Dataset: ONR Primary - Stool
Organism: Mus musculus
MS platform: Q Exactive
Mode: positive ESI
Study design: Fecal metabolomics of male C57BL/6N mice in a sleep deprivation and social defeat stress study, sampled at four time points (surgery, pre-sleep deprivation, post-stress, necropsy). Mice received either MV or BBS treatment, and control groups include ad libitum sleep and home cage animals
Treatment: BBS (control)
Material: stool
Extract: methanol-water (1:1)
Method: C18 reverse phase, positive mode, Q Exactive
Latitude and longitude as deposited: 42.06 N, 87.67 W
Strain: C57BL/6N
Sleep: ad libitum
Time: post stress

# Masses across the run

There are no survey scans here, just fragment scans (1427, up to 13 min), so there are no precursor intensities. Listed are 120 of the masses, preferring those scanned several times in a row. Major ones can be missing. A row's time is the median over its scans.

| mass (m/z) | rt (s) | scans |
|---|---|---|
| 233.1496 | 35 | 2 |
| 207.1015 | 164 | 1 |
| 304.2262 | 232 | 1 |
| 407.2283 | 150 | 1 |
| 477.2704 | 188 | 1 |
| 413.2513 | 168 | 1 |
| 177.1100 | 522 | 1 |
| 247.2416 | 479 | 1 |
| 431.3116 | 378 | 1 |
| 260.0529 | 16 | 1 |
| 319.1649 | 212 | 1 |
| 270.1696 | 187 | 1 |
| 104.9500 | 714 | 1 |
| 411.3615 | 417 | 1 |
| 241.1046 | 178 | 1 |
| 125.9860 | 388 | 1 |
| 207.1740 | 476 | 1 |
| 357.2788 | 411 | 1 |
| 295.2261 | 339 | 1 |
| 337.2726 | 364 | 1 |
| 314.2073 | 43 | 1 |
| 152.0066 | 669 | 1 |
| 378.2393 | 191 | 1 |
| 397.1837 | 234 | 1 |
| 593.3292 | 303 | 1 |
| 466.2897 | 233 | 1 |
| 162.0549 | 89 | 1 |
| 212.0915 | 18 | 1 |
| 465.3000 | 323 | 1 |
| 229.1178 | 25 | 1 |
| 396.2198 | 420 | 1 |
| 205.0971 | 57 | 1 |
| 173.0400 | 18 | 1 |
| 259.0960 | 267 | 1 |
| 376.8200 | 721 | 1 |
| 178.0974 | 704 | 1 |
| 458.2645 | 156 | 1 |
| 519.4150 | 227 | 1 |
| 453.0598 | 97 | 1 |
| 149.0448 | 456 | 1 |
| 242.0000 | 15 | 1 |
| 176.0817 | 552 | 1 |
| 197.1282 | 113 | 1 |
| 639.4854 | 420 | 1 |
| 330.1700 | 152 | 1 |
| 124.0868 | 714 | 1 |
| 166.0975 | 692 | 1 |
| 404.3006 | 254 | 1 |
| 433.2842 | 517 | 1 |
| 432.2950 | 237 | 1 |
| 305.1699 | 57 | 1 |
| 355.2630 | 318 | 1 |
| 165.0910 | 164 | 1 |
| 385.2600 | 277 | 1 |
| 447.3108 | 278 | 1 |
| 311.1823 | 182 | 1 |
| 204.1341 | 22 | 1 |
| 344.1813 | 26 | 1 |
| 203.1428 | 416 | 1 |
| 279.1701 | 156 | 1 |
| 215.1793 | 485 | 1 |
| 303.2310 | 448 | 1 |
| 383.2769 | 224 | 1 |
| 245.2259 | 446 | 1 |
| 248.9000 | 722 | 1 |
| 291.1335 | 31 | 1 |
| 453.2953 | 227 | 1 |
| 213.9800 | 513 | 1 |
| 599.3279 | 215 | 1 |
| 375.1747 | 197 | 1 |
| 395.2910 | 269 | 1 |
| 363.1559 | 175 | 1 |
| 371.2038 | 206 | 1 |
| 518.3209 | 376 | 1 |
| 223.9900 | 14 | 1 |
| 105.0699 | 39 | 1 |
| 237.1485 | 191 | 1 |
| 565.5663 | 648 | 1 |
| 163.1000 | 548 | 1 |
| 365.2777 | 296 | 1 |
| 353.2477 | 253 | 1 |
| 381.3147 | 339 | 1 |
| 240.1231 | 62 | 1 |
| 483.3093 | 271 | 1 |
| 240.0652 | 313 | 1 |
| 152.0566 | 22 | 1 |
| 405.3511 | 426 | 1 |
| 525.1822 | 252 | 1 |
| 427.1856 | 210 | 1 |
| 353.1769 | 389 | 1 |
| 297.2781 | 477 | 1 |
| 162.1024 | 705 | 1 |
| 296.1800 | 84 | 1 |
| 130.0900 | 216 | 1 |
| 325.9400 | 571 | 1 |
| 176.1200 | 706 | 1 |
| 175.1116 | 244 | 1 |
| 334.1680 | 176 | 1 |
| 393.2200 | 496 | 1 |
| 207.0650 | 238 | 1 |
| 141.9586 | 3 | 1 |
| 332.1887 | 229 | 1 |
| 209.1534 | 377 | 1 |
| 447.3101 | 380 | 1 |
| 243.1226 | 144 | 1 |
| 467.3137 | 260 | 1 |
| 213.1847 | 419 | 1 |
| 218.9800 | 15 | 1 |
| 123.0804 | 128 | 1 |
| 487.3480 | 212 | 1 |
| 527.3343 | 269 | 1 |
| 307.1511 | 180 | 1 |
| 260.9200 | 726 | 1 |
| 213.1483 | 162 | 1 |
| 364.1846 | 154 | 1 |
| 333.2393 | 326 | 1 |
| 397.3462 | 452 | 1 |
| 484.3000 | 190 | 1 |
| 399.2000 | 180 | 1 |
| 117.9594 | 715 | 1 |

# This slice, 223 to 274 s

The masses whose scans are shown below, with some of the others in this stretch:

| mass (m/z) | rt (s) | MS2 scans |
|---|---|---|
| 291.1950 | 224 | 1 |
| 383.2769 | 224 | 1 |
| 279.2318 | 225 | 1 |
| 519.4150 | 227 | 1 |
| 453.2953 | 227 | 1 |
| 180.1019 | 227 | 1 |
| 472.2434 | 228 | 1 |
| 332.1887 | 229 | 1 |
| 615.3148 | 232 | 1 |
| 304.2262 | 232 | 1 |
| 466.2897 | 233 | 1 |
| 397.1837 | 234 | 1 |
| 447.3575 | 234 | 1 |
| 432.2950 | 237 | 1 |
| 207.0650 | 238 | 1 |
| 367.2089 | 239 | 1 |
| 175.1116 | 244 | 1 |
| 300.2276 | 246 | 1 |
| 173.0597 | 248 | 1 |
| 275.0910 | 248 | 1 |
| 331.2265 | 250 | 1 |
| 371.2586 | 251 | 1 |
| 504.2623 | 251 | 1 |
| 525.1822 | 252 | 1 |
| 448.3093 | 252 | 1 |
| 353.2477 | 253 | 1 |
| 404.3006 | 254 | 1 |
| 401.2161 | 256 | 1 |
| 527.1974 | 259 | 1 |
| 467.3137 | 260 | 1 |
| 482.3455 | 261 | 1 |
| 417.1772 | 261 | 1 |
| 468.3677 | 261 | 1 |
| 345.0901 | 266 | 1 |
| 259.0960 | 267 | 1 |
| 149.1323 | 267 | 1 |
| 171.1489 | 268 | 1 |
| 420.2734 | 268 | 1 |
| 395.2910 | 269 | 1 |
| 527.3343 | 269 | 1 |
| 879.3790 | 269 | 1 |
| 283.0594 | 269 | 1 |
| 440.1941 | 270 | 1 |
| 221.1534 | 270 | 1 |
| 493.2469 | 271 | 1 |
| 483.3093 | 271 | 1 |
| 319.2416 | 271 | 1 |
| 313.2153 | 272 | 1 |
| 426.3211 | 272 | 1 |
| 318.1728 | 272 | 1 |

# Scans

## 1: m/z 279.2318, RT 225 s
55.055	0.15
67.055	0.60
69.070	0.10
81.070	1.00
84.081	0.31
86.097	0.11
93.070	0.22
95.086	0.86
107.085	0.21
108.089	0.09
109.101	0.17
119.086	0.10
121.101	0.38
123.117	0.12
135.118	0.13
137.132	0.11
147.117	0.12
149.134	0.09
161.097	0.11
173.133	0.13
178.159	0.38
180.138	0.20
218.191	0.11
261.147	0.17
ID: Fragments with one fitting formula: 147.117 C11H15+, 137.132 C10H17+, 123.117 C9H15+, 121.101 C9H13+, 119.086 C9H11+, 109.101 C8H13+, 107.085 C8H11+, 95.086 C7H11+, 93.070 C7H9+, 86.097 C5H12N+, 81.070 C6H9+, 69.070 C5H9+, 67.055 C5H7+, 55.055 C4H7+.

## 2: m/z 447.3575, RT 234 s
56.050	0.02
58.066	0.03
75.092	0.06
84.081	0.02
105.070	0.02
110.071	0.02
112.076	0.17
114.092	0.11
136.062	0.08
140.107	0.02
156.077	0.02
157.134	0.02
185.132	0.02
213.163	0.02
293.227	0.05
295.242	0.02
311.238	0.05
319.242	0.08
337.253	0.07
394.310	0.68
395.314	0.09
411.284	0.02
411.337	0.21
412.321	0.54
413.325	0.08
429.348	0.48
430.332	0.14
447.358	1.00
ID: Tentatively 1,3-diaminopropane-CA, CC(CCC(=O)NCCCN)C1CCC2C3C(O)CC4CC(O)CCC4(C)C3CC(O)C12C (C27H48N2O4, [M+H-H2O]+). (p = 0.61). Class: Steroids and steroid derivatives.
Peak formulas, by exact mass: 75.092 C3H11N2+; 112.076 C6H10NO+; 114.092 C6H12NO+; 319.242 C24H31+; 337.253 C24H33O+; 394.310 C27H40NO+ loss of 2 H2O + NH3; 411.337 C27H43N2O+ loss of 2 H2O; 412.321 C27H42NO2+ loss of H2O + NH3; 429.348 C27H45N2O2+ loss of H2O; 430.332 C27H44NO3+ loss of NH3; 447.358 precursor
Ranked candidates: 1,3-diaminopropane-CA, CC(CCC(=O)NCCCN)C1CCC2C3C(O)CC4CC(O)CCC4(C)C3CC(O)C12C as [M+H-H2O]+ 0.61; CC(CCC(=O)NCCCN)C1CCC2C3CCC4CC(=O)CCC4(C)C3CC(O)C12C as [M+H]+ (in silico) 0.03; other 0.36

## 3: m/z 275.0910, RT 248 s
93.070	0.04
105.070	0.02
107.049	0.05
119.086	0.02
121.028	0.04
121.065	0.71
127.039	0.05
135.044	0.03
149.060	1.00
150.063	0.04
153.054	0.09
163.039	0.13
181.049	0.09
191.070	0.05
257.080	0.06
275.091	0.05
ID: Likely formula C15H14O5 ([M+H]+, ion C15H15O5+). (p = 1.00). Class: Stilbenes.
Peak formulas, by exact mass: 107.049 C7H7O+ loss of C8H8O4; 121.065 C8H9O+ loss of C7H6O4; 127.039 C6H7O3+ loss of C9H8O2; 149.060 C9H9O2+ loss of C6H6O3; 153.054 C8H9O3+ loss of C7H6O2; 163.039 C9H7O3+ loss of C6H8O2; 181.049 C9H9O4+ loss of C6H6O; 191.070 C11H11O3+ loss of C4H4O2; 257.080 C15H13O4+ loss of H2O; 275.091 precursor
Ranked candidates for C15H14O5 [M+H]+: 6'-Hydroxy-O-desmethylangolensin, CC(C(=O)c1c(O)cc(O)cc1O)c1ccc(O)cc1 0.27; 3'-Hydroxy-O-desmethylangolensin, CC(C(=O)c1ccc(O)c(O)c1O)c1ccc(O)cc1 0.17; 5'-Hydroxy-O-desmethylangolensin, CC(C(=O)c1cc(O)c(O)cc1O)c1ccc(O)cc1 0.14; 2,5-dihydroxy-4-[1-(4-hydroxyphenyl)ethyl]benzoic acid, CC(c1ccc(O)cc1)c1cc(O)c(C(=O)O)cc1O 0.04; other 0.38

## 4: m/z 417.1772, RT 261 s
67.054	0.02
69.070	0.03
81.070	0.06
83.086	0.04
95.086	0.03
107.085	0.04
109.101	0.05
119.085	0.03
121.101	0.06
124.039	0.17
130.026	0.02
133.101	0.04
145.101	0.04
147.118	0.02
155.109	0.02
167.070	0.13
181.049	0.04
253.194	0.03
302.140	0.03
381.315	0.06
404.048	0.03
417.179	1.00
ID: Best ion formula, uncertain: C23H26N2NaO4+. This scan alone may not settle the call. (p = 0.69).
Peak formulas, by exact mass: 67.054 C5H7+; 69.070 C5H9+; 81.070 C6H9+; 83.086 C6H11+; 95.086 C7H11+; 107.085 C8H11+; 109.101 C8H13+; 119.085 C9H11+; 121.101 C9H13+; 124.039 C6H6NO2+; 130.026 C6H5NNaO+; 133.101 C10H13+; 145.101 C11H13+; 167.070 C9H11O3+; 181.049 C9H9O4+; 253.194 C19H25+ loss of C4HN2NaO4; 302.140 C17H20NO4+ loss of C6H6NNa; 417.179 precursor

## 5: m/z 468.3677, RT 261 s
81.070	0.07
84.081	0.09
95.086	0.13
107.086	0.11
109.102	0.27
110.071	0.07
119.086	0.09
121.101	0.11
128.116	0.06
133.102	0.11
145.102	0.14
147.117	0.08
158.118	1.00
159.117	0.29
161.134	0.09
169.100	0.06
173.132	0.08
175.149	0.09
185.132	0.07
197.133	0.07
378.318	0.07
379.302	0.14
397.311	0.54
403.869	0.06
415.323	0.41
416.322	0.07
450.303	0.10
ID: Best ion formula, uncertain: C27H50NO5+. (p = 0.70). Class: Steroids and steroid derivatives.
Peak formulas, by exact mass: 81.070 C6H9+; 95.086 C7H11+; 107.086 C8H11+; 109.102 C8H13+; 119.086 C9H11+; 121.101 C9H13+; 133.102 C10H13+; 145.102 C11H13+; 147.117 C11H15+; 158.118 C8H16NO2+; 159.117 C12H15+; 173.132 C13H17+; 185.132 C14H17+; 397.311 C27H41O2+

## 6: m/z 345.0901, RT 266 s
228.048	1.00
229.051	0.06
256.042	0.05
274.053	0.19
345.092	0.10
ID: Likely formula C17H16N2O4S ([M+H]+, ion C17H17N2O4S+). This scan alone may not settle the call. (p = 0.75).
Peak formulas, by exact mass: 228.048 C13H10NOS+ loss of C4H7NO3; 256.042 C14H10NO2S+ loss of C3H7NO2; 274.053 C14H12NO3S+ loss of C3H5NO; 345.092 precursor

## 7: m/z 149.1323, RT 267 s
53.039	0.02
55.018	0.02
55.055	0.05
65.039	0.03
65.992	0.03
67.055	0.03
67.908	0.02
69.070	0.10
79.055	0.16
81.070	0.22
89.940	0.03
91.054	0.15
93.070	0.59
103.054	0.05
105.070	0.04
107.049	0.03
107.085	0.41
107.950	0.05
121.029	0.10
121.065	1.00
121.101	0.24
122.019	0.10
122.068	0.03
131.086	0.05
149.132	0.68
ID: The ion is C11H17+. (p = 1.00).
Peak formulas, by exact mass: 55.055 C4H7+ loss of C7H10; 69.070 C5H9+ loss of C6H8; 79.055 C6H7+ loss of C5H10; 81.070 C6H9+ loss of C5H8; 91.054 C7H7+ loss of C4H10; 93.070 C7H9+ loss of C4H8; 105.070 C8H9+ loss of C3H8; 107.085 C8H11+ loss of C3H6; 121.101 C9H13+ loss of C2H4; 149.132 precursor

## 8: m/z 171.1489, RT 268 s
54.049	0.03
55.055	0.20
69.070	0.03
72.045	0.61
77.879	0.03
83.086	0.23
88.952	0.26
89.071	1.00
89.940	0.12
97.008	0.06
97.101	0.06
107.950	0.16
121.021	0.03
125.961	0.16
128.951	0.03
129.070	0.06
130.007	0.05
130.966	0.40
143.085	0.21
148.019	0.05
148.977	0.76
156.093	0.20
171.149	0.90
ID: Tentatively 3-Cyclohexyl-1,1-dimethylurea, CN(C)C(=O)NC1CCCCC1 (C9H18N2O, [M+H]+).

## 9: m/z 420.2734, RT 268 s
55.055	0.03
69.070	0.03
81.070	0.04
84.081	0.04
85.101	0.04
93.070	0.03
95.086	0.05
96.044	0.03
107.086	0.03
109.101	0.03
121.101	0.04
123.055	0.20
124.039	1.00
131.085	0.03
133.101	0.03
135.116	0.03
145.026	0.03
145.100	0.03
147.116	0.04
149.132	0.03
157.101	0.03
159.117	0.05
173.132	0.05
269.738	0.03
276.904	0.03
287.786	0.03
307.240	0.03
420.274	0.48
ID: Formula candidates: C24H38NO5+ 0.75. If C24H38NO5+: peaks explained: 173.132 C13H17+, 159.117 C12H15+, 147.116 C11H15+, 95.086 C7H11+.

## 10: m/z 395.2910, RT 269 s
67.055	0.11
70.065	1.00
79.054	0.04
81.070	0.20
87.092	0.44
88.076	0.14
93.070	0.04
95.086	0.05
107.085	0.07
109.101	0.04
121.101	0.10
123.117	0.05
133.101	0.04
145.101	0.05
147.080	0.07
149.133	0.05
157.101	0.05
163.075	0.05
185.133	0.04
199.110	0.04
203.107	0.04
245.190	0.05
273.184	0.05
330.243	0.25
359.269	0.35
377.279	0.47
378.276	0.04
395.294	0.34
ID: Likely formula C22H38N2O4 ([M+H]+, ion C22H39N2O4+). (p = 0.83).
Peak formulas, by exact mass: 67.055 C5H7+; 70.065 C4H8N+; 79.054 C6H7+; 81.070 C6H9+; 87.092 C4H11N2+; 88.076 C4H10NO+; 93.070 C7H9+; 95.086 C7H11+; 107.085 C8H11+; 109.101 C8H13+; 121.101 C9H13+; 123.117 C9H15+; 133.101 C10H13+; 145.101 C11H13+; 147.080 C10H11O+; 149.133 C11H17+; 157.101 C12H13+; 163.075 C10H11O2+; 245.190 C17H25O+ loss of C5H14N2O3; 330.243 C21H32NO2+; 359.269 C22H35N2O2+ loss of 2 H2O; 377.279 C22H37N2O3+ loss of H2O; 395.294 precursor

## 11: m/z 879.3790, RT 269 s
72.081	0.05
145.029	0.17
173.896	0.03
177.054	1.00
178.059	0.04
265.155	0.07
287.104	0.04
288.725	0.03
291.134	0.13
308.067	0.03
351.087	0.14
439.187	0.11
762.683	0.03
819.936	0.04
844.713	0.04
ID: Likely formula C48H54N4O12 ([M+H]+, ion C48H55N4O12+). This scan alone may not settle the call. (p = 0.89).
Peak formulas, by exact mass: 72.081 C4H10N+; 145.029 C9H5O2+; 177.054 C10H9O3+; 265.155 C14H21N2O3+; 291.134 C15H19N2O4+; 439.187 C24H27N2O6+
Ranked candidates for C48H54N4O12 [M+H]+: COc1cc(C=CC(=O)NCCCCNC(=O)C=Cc2cc(OC)c3c(c2)C(C(=O)NCCCCNC(=O)C=Cc2ccc(O)c(OC)c2)C(c2ccc(O)c(OC)c2)O3)ccc1O (in silico) 0.11; other 0.89

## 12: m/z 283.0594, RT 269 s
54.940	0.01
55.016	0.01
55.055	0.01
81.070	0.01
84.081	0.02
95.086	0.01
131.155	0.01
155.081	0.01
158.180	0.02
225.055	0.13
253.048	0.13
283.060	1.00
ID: Mass differences fit CH2O to 253.048. Fragments with one fitting formula: 155.081 C7H11N2O2+, 95.086 C7H11+, 84.081 C5H10N+, 81.070 C6H9+, 55.055 C4H7+.

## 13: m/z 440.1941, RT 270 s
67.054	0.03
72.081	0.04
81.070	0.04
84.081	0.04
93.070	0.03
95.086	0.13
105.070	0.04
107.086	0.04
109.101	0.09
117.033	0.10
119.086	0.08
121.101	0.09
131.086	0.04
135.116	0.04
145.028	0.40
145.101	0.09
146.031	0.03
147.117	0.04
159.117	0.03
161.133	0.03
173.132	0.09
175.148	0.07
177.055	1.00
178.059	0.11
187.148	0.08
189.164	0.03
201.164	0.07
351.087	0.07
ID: Formula candidates: C20H31N3O6P+ 0.16. Fragments with one fitting formula: 173.132 C13H17+, 145.101 C11H13+, 121.101 C9H13+, 119.086 C9H11+, 109.101 C8H13+, 95.086 C7H11+.

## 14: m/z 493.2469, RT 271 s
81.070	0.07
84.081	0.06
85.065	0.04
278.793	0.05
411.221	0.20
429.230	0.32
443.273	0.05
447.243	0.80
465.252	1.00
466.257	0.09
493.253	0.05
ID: Formula candidates: C32H33N2O3+ 0.59. Top candidate: [M+H]+ of C32H32N2O3. If C32H33N2O3+: fragment formulas: 465.252 C31H33N2O2+, 447.243 C31H31N2O+, 85.065 C5H9O+, 84.081 C5H10N+, 81.070 C6H9+. Mass differences fit CO to 465.252, CH2O2 to 447.243, CH2O2 + H2O to 429.230.

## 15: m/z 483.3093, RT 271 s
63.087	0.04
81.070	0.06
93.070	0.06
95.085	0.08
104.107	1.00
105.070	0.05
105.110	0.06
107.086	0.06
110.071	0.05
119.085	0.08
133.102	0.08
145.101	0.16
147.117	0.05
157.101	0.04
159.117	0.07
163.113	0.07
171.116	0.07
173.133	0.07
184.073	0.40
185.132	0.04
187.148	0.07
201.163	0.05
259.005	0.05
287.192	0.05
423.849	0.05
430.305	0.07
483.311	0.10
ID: Fragments with one fitting formula: 173.133 C13H17+, 171.116 C13H15+, 159.117 C12H15+, 145.101 C11H13+, 133.102 C10H13+, 119.085 C9H11+, 110.071 C5H8N3+, 107.086 C8H11+, 105.070 C8H9+, 104.107 C5H14NO+, 95.085 C7H11+, 93.070 C7H9+, 81.070 C6H9+. Often a marker: 104.107 (choline); isomers are possible.

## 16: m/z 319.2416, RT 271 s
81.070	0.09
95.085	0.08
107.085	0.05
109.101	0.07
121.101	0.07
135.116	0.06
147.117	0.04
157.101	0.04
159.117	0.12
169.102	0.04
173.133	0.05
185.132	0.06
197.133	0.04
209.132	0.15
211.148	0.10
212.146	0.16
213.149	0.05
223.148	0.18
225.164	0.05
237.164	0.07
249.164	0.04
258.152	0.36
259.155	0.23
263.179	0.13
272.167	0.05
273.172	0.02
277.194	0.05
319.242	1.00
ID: Best ion formula, uncertain: C24H31+. This scan alone may not settle the call. (p = 0.89).
Peak formulas, by exact mass: 81.070 C6H9+; 95.085 C7H11+; 107.085 C8H11+; 109.101 C8H13+; 121.101 C9H13+ loss of C15H18; 135.116 C10H15+ loss of C14H16; 147.117 C11H15+ loss of C13H16; 157.101 C12H13+ loss of C12H18; 159.117 C12H15+ loss of C12H16; 169.102 C13H13+ loss of C11H18; 173.133 C13H17+ loss of C11H14; 185.132 C14H17+ loss of C10H14; 197.133 C15H17+ loss of C9H14; 209.132 C16H17+ loss of C8H14; 211.148 C16H19+ loss of C8H12; 223.148 C17H19+ loss of C7H12; 225.164 C17H21+ loss of C7H10; 237.164 C18H21+ loss of C6H10; 249.164 C19H21+ loss of C5H10; 263.179 C20H23+ loss of C4H8; 277.194 C21H25+ loss of C3H6; 319.242 precursor

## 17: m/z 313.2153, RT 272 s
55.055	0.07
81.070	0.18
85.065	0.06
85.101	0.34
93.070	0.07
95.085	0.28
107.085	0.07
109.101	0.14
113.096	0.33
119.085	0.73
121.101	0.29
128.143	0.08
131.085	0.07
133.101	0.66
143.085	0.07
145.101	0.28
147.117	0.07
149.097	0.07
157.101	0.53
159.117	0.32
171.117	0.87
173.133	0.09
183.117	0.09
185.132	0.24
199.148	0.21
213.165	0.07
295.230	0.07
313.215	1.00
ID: Best ion formula, uncertain: C21H29O2+. (p = 0.81).
Peak formulas, by exact mass: 55.055 C4H7+; 81.070 C6H9+; 85.065 C5H9O+; 85.101 C6H13+; 93.070 C7H9+; 95.085 C7H11+; 107.085 C8H11+; 109.101 C8H13+; 113.096 C7H13O+; 119.085 C9H11+ loss of C12H18O2; 121.101 C9H13+ loss of C12H16O2; 131.085 C10H11+ loss of C11H18O2; 133.101 C10H13+ loss of C11H16O2; 143.085 C11H11+ loss of C10H18O2; 145.101 C11H13+ loss of C10H16O2; 147.117 C11H15+ loss of C10H14O2; 149.097 C10H13O+ loss of C11H16O; 157.101 C12H13+ loss of C9H16O2; 159.117 C12H15+ loss of C9H14O2; 171.117 C13H15+ loss of C8H14O2; 173.133 C13H17+ loss of C8H12O2; 183.117 C14H15+ loss of C7H14O2; 185.132 C14H17+ loss of C7H12O2; 199.148 C15H19+ loss of C6H10O2; 313.215 precursor

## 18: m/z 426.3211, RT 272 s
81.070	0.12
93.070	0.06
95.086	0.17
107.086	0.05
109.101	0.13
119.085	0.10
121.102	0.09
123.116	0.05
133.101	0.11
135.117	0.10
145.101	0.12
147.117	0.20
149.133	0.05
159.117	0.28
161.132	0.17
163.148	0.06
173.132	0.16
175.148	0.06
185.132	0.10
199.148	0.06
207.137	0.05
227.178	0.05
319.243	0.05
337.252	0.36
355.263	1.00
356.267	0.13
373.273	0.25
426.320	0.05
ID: Likely Muricholic acid, CC(CCC(=O)O)C1CCC2C3C(O)C(O)C4CC(O)CCC4(C)C3CCC12C (C24H40O5, [M+NH4]+). (p = 0.73). Class: Steroids and steroid derivatives.
Peak formulas, by exact mass: 81.070 C6H9+; 93.070 C7H9+; 95.086 C7H11+; 107.086 C8H11+; 109.101 C8H13+; 119.085 C9H11+; 121.102 C9H13+; 123.116 C9H15+; 133.101 C10H13+; 135.117 C10H15+; 145.101 C11H13+; 147.117 C11H15+; 149.133 C11H17+; 159.117 C12H15+; 161.132 C12H17+; 163.148 C12H19+; 173.132 C13H17+; 175.148 C13H19+; 185.132 C14H17+; 199.148 C15H19+; 207.137 C13H19O2+; 337.252 C24H33O+; 355.263 C24H35O2+; 373.273 C24H37O3+ loss of 2 H2O + NH3; 426.320 precursor
Ranked candidates for C24H40O5 [M+NH4]+: Muricholic acid, CC(CCC(=O)O)C1CCC2C3C(O)C(O)C4CC(O)CCC4(C)C3CCC12C 0.73; CC(CCC(=O)O)C1CCC2C3C(O)CC4CC(O)CCC4(C)C3C(O)CC12C 0.05; other 0.22

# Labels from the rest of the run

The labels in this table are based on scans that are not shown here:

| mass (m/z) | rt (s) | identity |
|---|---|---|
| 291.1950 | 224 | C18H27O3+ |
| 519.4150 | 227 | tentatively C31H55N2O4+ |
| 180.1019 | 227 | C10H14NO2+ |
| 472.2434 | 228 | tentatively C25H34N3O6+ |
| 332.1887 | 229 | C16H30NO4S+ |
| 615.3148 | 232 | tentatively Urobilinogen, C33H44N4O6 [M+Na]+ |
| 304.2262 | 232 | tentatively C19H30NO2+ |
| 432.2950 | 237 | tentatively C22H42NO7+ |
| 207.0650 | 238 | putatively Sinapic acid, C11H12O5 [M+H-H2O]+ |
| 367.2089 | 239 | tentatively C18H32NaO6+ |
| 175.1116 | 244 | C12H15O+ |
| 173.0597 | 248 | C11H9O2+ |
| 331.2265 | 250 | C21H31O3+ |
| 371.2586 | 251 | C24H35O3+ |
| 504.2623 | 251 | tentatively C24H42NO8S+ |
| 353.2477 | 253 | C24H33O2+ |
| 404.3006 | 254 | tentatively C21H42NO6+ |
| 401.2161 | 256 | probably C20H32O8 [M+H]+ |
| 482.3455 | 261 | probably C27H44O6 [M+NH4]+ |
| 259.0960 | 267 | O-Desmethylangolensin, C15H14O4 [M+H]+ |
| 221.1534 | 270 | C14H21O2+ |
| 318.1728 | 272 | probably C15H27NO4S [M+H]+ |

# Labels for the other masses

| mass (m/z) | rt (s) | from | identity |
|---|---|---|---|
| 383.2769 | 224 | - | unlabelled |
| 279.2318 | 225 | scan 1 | unlabelled |
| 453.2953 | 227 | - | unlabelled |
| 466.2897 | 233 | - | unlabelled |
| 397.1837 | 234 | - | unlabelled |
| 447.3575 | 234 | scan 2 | tentatively 1,3-diaminopropane-CA, C27H48N2O4 [M+H-H2O]+ |
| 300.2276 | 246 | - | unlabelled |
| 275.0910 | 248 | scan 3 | probably C15H14O5 [M+H]+ |
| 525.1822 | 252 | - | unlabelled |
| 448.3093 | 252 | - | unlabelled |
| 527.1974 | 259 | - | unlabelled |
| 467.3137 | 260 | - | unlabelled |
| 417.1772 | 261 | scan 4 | tentatively C23H26N2NaO4+ |
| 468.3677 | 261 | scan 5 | tentatively C27H50NO5+ |
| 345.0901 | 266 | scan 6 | probably C17H16N2O4S [M+H]+ |
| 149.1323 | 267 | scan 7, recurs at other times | C11H17+ (perhaps background, or a peak's tail) |
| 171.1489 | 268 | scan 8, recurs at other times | tentatively 3-Cyclohexyl-1,1-dimethylurea, C9H18N2O [M+H]+ (perhaps background, or a peak's tail) |
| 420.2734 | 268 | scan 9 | unlabelled |
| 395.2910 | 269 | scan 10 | probably C22H38N2O4 [M+H]+ |
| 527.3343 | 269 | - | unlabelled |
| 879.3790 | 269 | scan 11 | probably C48H54N4O12 [M+H]+ |
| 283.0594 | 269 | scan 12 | unlabelled |
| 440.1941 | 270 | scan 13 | unlabelled |
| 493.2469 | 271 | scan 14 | unlabelled |
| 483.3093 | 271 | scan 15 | unlabelled |
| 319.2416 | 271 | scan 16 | tentatively C24H31+ |
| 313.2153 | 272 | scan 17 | tentatively C21H29O2+ |
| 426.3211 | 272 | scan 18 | likely Muricholic acid, C24H40O5 [M+NH4]+ |